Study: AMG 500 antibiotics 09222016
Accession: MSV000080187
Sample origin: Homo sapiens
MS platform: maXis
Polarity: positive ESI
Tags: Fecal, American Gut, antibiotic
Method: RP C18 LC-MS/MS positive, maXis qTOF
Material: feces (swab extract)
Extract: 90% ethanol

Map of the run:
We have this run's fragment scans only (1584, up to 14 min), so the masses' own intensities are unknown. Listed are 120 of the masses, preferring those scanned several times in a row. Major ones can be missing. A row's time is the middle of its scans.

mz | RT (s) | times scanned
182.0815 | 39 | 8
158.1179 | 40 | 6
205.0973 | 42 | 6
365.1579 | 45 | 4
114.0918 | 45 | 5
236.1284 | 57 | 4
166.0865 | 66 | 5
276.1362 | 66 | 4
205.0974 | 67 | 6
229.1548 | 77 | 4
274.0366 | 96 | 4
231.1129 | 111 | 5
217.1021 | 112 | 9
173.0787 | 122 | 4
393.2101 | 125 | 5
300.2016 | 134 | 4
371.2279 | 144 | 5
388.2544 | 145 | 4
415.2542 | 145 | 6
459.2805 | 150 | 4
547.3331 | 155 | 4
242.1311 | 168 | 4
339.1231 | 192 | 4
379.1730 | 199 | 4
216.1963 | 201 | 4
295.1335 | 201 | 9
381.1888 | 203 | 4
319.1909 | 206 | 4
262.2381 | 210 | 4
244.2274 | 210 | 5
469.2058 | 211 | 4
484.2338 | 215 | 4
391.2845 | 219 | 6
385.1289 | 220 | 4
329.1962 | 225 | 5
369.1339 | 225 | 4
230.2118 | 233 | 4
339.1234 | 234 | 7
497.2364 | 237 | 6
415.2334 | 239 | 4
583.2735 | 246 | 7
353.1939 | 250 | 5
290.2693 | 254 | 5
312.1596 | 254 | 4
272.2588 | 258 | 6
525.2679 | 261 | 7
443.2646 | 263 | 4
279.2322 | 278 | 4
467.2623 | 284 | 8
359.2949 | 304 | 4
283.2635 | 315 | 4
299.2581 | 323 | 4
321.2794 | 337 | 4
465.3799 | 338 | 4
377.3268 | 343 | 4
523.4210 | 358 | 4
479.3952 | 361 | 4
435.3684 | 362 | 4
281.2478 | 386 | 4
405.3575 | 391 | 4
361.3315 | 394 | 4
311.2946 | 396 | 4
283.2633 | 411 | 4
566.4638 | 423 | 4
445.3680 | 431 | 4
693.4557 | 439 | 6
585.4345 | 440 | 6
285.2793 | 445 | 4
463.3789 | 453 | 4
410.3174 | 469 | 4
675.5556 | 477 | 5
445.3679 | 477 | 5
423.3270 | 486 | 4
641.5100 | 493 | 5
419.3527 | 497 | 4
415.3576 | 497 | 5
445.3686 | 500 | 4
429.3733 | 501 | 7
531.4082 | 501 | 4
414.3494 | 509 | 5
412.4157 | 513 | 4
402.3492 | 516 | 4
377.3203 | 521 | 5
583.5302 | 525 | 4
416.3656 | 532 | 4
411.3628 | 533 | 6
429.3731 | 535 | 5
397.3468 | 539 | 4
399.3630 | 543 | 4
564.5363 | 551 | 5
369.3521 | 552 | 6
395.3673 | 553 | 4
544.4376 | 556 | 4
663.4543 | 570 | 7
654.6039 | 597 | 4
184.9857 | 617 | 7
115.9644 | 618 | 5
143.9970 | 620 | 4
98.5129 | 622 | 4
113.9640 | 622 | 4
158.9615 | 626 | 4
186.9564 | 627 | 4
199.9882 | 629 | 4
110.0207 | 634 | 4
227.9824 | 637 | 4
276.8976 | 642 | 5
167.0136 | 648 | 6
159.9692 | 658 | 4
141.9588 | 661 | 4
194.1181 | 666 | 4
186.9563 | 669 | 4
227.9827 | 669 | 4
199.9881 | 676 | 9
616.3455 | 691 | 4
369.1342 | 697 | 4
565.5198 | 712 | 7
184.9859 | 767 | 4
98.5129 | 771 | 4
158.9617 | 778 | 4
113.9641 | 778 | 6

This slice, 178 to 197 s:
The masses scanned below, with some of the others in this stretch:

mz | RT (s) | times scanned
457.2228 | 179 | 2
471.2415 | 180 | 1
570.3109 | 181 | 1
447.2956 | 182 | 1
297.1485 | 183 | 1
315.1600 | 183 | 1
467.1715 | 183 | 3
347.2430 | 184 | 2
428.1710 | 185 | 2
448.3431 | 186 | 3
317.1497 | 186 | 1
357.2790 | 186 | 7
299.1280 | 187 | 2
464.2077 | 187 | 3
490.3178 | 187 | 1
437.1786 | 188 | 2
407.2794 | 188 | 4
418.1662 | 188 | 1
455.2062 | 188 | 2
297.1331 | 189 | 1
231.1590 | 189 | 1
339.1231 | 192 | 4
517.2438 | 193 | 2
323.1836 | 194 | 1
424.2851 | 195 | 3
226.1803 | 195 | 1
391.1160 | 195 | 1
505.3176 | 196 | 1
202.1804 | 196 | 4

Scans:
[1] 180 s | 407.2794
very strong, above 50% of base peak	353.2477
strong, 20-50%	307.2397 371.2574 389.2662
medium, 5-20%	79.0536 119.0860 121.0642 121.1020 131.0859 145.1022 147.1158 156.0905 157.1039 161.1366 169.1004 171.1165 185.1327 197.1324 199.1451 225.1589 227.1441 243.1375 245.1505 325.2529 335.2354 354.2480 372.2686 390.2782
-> [M+H]+ of C24H38O5; probably 3-alpha-7-beta-12-keto, CC(CCC(=O)O)C1CCC2C3C(O)CC4CC(O)CCC4(C)C3CC(=O)C12C or a near isomer. Confidence 0.75. Class: Steroids and steroid derivatives. A better scan would help confirm this.
Possible structures for C24H38O5 [M+H]+ (probability):
- 3-alpha-7-beta-12-keto, CC(CCC(=O)O)C1CCC2C3C(O)CC4CC(O)CCC4(C)C3CC(=O)C12C (39%)
- 3alpha,12beta-Dihydroxy-11-oxo-5beta-cholan-24-oic Acid, CC(CCC(=O)O)C1CCC2C3CCC4CC(O)CCC4(C)C3C(=O)C(O)C12C (3%)
- other (58%)
Peaks:
- 353.2477: C24H33O2+ loss of 3 H2O
- 325.2529: C23H33O+
- 197.1324: C15H17+
- 185.1327: C14H17+
- 171.1165: C13H15+
- 145.1022: C11H13+
- 131.0859: C10H11+
- 121.1020: C9H13+
- 121.0642: C8H9O+
- 119.0860: C9H11+
- 79.0536: C6H7+

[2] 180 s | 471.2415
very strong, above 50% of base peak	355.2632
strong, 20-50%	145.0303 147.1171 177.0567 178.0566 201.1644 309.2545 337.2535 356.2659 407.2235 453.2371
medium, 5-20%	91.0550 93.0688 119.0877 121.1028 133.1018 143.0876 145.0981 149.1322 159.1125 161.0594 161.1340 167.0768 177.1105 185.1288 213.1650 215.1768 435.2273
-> Tentative composition C27H36ClN2O3+. Confidence 0.60.
Peaks:
- 407.2235: C23H34ClNO3+•
- 355.2632: C24H35O2+
- 337.2535: C24H33O+
- 213.1650: C16H21+
- 201.1644: C15H21+
- 185.1288: C9H17N2O2+
- 177.0567: C13H7N+•
- 161.0594: C10H9O2+
- 159.1125: C7H15N2O2+
- 149.1322: C11H17+
- 147.1171: C11H15+
- 145.0981: C6H13N2O2+
- 133.1018: C10H13+
- 91.0550: C7H7+

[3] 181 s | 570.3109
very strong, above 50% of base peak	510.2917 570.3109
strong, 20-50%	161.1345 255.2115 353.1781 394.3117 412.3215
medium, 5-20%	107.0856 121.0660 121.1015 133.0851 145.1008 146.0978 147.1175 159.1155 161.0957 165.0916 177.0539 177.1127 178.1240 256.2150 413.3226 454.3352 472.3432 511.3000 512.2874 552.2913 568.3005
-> Ion C29H48NO8S+, likely [M+H]+ of C29H47NO8S; structure open. Confidence 0.88. Class: Steroids and steroid derivatives.
Peaks:
- 570.3109: C29H48NO8S+ (precursor)
- 472.3432: C29H46NO4+ loss of H2O4S
- 454.3352: C26H48NO3S+
- 412.3215: C27H42NO2+
- 394.3117: C27H40NO+
- 353.1781: C19H29O4S+
- 255.2115: C19H27+
- 165.0916: C10H13O2+
- 161.0957: C11H13O+
- 147.1175: C11H15+
- 145.1008: C11H13+
- 121.1015: C9H13+
- 121.0660: C8H9O+
- 107.0856: C8H11+

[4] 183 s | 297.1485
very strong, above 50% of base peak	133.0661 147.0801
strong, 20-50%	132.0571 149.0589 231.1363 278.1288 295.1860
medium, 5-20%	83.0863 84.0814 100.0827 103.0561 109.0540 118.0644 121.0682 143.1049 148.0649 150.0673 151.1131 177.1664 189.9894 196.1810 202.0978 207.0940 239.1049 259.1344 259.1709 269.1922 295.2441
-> Tentative composition C19H21O3+.

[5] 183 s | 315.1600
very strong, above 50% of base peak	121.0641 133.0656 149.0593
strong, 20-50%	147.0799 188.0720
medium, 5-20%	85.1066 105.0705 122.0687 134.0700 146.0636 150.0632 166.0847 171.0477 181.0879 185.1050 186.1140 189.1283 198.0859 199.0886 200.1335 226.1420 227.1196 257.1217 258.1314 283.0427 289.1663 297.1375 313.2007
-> Tentative composition C19H23O4+. Confidence 0.55.
Possible structures for C19H22O4 [M+H]+ (probability):
- 4,5,6-trimethoxy-2-(4-methoxyphenyl)-2,3-dihydro-1H-indene, COc1ccc(C2Cc3cc(OC)c(OC)c(OC)c3C2)cc1 (15%)
- Platyphyllonol, O=C(CCc1ccc(O)cc1)CC(O)CCc1ccc(O)cc1 (7%)
- other (78%)
Peaks:
- 189.1283: C13H17O+
- 149.0593: C9H9O2+
- 147.0799: C10H11O+
- 133.0656: C9H9O+
- 121.0641: C8H9O+
- 105.0705: C8H9+

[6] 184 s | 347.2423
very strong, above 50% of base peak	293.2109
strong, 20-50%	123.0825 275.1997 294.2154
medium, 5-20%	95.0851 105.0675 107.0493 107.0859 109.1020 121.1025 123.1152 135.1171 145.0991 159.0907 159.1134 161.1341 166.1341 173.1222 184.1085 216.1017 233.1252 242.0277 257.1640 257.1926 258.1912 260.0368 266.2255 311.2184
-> Tentative composition C18H35O6+. A better scan would help confirm this.

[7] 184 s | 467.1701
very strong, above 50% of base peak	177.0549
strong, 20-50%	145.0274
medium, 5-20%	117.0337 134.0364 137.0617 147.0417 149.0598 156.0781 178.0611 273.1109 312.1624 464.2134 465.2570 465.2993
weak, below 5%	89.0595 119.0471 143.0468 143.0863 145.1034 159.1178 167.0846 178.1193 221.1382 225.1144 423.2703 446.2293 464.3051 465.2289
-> Tentative composition C26H27O8+. Confidence 0.55.
Possible structures for C26H26O8 [M+H]+ (probability):
- CCOC(=O)C=CC(C(=O)C=Cc1ccc(O)c(OC)c1)=C(O)C=Cc1ccc(O)c(OC)c1 (21%)
- CCOC(=O)CCC(C(=O)C=Cc1ccc(O)c(OC)c1)=C(O)C=Cc1ccc(O)c(C=O)c1 (4%)
- other (75%)
Peaks:
- 177.0549: C10H9O3+
- 159.1178: C12H15+
- 149.0598: C9H9O2+
- 117.0337: C8H5O+
- 89.0595: C4H9O2+

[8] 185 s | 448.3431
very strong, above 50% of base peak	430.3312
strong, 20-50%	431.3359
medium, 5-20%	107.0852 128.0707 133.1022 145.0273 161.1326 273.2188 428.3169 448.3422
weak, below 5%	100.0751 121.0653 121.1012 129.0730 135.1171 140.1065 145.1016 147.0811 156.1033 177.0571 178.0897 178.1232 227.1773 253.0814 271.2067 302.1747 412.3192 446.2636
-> Ion formula C27H46NO4+; adduct and structure open. Confidence 1.00. Class: Steroids and steroid derivatives.
Peaks:
- 448.3422: C27H46NO4+ (precursor)
- 430.3312: C27H44NO3+ loss of H2O
- 161.1326: C12H17+
- 133.1022: C10H13+
- 128.0707: C6H10NO2+
- 107.0852: C8H11+

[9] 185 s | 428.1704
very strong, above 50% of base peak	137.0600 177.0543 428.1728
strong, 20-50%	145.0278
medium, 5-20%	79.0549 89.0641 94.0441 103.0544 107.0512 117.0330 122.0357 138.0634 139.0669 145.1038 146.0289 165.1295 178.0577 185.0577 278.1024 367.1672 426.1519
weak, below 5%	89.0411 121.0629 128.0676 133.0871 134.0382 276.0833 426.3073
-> Tentative composition C23H26NO7+. Confidence 0.80.
Possible structures for C23H22O7 [M+NH4]+ (probability):
- COc1cc(C=CC(=O)CC(=O)C=Cc2ccc(OC(C)=O)c(OC)c2)ccc1O (22%)
- COc1cc(C=CC(=O)C(C(C)=O)C(=O)C=Cc2ccc(O)c(OC)c2)ccc1O (4%)
- COc1cc(C=CC(=O)CC(=O)C=Cc2ccc(O)c(OCC(C)=O)c2)ccc1O (4%)
- other (70%)
Peaks:
- 428.1728: C23H26NO7+ (precursor)
- 278.1024: C14H16NO5+
- 177.0543: C10H9O3+
- 145.0278: C9H5O2+
- 137.0600: C8H9O2+
- 133.0871: C6H13O3+
- 117.0330: C8H5O+
- 103.0544: C8H7+
- 79.0549: C6H7+

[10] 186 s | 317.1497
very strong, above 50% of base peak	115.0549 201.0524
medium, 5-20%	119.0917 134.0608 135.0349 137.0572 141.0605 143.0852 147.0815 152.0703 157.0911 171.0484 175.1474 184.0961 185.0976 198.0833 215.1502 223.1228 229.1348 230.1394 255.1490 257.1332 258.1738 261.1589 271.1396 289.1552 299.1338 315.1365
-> Ion formula C17H21N2O4+; adduct and structure open. A better scan would help confirm this.

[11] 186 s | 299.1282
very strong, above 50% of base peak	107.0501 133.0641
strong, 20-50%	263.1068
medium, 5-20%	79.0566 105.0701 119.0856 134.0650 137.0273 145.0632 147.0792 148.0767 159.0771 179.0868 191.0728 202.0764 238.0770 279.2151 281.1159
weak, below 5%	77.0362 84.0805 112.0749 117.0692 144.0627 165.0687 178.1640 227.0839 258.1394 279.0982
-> Tentatively Enterolactone, O=C1OCC(Cc2cccc(O)c2)C1Cc1cccc(O)c1 or a related isomer (C18H18O4, [M+H]+). Confidence 0.56.
Possible structures for C18H18O4 [M+H]+ (probability):
- Enterolactone, O=C1OCC(Cc2cccc(O)c2)C1Cc1cccc(O)c1 (26%)
- 3,4-bis[(4-hydroxyphenyl)methyl]oxolan-2-one, O=C1OCC(Cc2ccc(O)cc2)C1Cc1ccc(O)cc1 (13%)
- O=C1OCC(Cc2ccccc2O)C1Cc1cccc(O)c1 (in silico) (4%)
- other (57%)
Peaks:
- 263.1068: C18H15O2+ loss of 2 H2O
- 133.0641: C9H9O+
- 119.0856: C9H11+
- 117.0692: C9H9+
- 107.0501: C7H7O+
- 105.0701: C8H9+

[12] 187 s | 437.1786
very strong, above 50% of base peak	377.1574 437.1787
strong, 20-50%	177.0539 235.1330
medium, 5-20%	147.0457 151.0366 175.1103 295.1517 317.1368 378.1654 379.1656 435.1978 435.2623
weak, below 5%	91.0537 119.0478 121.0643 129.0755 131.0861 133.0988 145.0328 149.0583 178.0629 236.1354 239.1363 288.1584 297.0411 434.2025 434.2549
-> Tentative composition C20H30NaO9+. Confidence 0.87.
Peaks:
- 437.1787: C20H30NaO9+ (precursor)
- 378.1654: C18H27NaO7+•
- 377.1574: C18H26NaO7+ loss of C2H4O2
- 317.1368: C16H22NaO5+
- 295.1517: C14H24NaO5+
- 235.1330: C14H19O3+
- 175.1103: C10H16NaO+
- 151.0366: C6H8NaO3+
- 149.0583: C7H10NaO2+
- 131.0861: C10H11+
- 121.0643: C8H9O+
- 119.0478: C6H8NaO+
- 91.0537: C7H7+

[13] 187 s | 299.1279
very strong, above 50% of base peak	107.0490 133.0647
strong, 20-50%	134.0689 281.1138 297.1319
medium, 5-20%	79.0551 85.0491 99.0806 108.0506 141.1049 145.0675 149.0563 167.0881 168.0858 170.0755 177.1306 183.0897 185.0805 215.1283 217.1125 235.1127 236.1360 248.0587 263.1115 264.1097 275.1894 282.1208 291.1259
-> Tentatively Enterolactone, O=C1OCC(Cc2cccc(O)c2)C1Cc1cccc(O)c1 or a related isomer (C18H18O4, [M+H]+). Confidence 0.68.
Possible structures for C18H18O4 [M+H]+ (probability):
- Enterolactone, O=C1OCC(Cc2cccc(O)c2)C1Cc1cccc(O)c1 (36%)
- 3,4-bis[(4-hydroxyphenyl)methyl]oxolan-2-one, O=C1OCC(Cc2ccc(O)cc2)C1Cc1ccc(O)cc1 (7%)
- other (57%)
Peaks:
- 235.1127: C17H15O+ loss of CH2O2 + H2O
- 185.0805: C9H13O4+
- 133.0647: C9H9O+
- 107.0490: C7H7O+
- 99.0806: C6H11O+
- 79.0551: C6H7+

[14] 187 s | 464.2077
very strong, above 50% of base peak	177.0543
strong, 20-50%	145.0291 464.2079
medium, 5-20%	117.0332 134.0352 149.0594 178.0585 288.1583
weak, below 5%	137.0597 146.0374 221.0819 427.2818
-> Tentative composition C27H30NO6+. Confidence 0.51.
Peaks:
- 464.2079: C27H30NO6+ (precursor)
- 177.0543: C10H9O3+
- 149.0594: C9H9O2+
- 145.0291: C9H5O2+
- 117.0332: C8H5O+

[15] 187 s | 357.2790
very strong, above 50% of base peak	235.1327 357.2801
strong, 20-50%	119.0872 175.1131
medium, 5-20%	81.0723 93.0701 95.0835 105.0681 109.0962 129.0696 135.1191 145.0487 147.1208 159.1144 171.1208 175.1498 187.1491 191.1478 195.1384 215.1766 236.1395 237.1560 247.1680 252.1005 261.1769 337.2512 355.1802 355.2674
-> Tentative composition C24H37O2+. Much of the strong signal is not assigned to this ion.

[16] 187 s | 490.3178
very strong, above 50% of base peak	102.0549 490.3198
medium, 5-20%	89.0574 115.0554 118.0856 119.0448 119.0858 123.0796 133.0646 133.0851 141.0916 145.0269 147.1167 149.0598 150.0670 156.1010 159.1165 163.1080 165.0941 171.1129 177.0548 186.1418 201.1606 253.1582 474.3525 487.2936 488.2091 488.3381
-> Small ions: 171.1129 C8H15N2O2+, 163.1080 C6H15N2O3+, 147.1167 C11H15+, 141.0916 C8H13O2+, 133.0646 C9H9O+, 119.0858 C9H11+, 102.0549 C4H8NO2+.

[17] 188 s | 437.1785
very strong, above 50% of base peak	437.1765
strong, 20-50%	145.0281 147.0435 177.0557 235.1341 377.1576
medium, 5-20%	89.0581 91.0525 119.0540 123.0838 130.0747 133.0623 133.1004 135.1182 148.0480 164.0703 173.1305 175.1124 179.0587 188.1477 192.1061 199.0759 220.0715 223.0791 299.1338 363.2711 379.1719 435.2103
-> Tentative composition C20H30NaO9+. Confidence 0.79.
Peaks:
- 437.1765: C20H30NaO9+ (precursor)
- 377.1576: C18H26NaO7+ loss of C2H4O2
- 299.1338: C11H23O9+
- 235.1341: C14H19O3+
- 220.0715: C10H13NaO4+•
- 199.0759: C13H11O2+
- 177.0557: C10H9O3+
- 175.1124: C12H15O+
- 147.0435: C9H7O2+
- 145.0281: C9H5O2+
- 133.0623: C7H10NaO+

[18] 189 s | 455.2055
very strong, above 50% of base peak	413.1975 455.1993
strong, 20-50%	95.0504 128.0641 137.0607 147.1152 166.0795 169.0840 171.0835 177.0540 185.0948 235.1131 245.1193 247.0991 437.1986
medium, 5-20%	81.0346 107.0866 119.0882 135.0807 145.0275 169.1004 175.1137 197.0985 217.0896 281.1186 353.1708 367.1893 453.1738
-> Small ions: 135.0807 C9H11O+.

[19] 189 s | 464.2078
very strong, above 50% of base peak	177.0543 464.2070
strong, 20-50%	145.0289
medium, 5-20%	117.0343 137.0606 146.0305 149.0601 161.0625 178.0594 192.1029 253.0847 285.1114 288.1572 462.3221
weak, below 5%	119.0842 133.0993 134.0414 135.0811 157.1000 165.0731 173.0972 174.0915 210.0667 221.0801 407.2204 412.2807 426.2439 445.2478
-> Tentative composition C27H30NO6+. Confidence 0.51.
Peaks:
- 464.2070: C27H30NO6+ (precursor)
- 192.1029: C11H14NO2+
- 177.0543: C10H9O3+
- 149.0601: C9H9O2+
- 145.0289: C9H5O2+
- 137.0606: C8H9O2+
- 117.0343: C8H5O+

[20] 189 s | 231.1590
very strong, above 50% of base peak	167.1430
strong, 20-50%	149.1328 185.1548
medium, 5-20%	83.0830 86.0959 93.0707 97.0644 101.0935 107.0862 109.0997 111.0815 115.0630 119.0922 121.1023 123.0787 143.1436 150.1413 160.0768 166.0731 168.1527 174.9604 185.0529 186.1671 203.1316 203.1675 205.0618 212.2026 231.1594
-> Ion C12H23O4+, likely [M+H]+ of C12H22O4; structure open. Confidence 0.79.
Peaks:
- 231.1594: C12H23O4+ (precursor)
- 185.1548: C11H21O2+ loss of CH2O2
- 167.1430: C11H19O+ loss of CH2O2 + H2O
- 149.1328: C11H17+
- 143.1436: C9H19O+ loss of C3H4O3
- 121.1023: C9H13+
- 111.0815: C7H11O+
- 107.0862: C8H11+
- 97.0644: C6H9O+
- 93.0707: C7H9+

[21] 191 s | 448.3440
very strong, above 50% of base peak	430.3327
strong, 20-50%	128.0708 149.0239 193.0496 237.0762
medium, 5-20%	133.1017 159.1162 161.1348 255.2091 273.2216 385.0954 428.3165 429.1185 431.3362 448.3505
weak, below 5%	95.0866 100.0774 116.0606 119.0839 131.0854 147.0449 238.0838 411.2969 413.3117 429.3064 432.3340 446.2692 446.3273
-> Tentative composition C27H46NO4+. A better scan would help confirm this. Confidence 0.78.
Peaks:
- 430.3327: C27H44NO3+ loss of H2O
- 273.2216: C19H29O+
- 193.0496: C10H9O4+
- 159.1162: C12H15+
- 149.0239: C8H5O3+
- 133.1017: C10H13+
- 131.0854: C10H11+
- 128.0708: C6H10NO2+
- 95.0866: C7H11+

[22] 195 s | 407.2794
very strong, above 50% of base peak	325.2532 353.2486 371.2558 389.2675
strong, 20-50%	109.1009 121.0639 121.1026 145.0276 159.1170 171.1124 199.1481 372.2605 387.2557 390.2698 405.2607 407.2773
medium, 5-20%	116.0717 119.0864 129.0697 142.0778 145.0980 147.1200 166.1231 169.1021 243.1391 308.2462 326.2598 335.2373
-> Ion formula C24H39O5+; adduct and structure open.

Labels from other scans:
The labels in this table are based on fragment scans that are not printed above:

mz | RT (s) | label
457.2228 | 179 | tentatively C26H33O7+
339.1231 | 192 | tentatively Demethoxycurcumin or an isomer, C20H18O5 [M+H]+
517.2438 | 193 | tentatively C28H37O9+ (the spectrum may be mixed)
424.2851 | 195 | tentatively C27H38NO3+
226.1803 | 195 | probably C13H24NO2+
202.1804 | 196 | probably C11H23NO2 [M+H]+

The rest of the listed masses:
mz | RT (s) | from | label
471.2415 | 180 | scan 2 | tentatively C27H36ClN2O3+
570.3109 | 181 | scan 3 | probably C29H47NO8S [M+H]+
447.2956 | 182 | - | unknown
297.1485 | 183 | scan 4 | tentatively C19H21O3+
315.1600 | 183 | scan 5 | tentatively C19H23O4+
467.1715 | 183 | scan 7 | tentatively C26H27O8+
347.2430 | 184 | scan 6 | tentatively C18H35O6+
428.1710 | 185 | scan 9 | tentatively C23H26NO7+
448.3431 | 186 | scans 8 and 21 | C27H46NO4+
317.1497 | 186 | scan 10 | probably C17H21N2O4+
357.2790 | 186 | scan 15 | tentatively C24H37O2+ (the spectrum may be mixed)
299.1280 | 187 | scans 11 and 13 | tentatively Enterolactone or an isomer, C18H18O4 [M+H]+
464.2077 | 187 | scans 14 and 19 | tentatively C27H30NO6+
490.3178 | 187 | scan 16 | unknown
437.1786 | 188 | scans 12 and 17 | tentatively C20H30NaO9+
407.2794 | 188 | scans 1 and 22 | likely 3-alpha-7-beta-12-keto or an isomer, C24H38O5 [M+H]+
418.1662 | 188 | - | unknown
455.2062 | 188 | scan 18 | unknown
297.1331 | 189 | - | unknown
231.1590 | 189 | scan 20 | probably C12H22O4 [M+H]+
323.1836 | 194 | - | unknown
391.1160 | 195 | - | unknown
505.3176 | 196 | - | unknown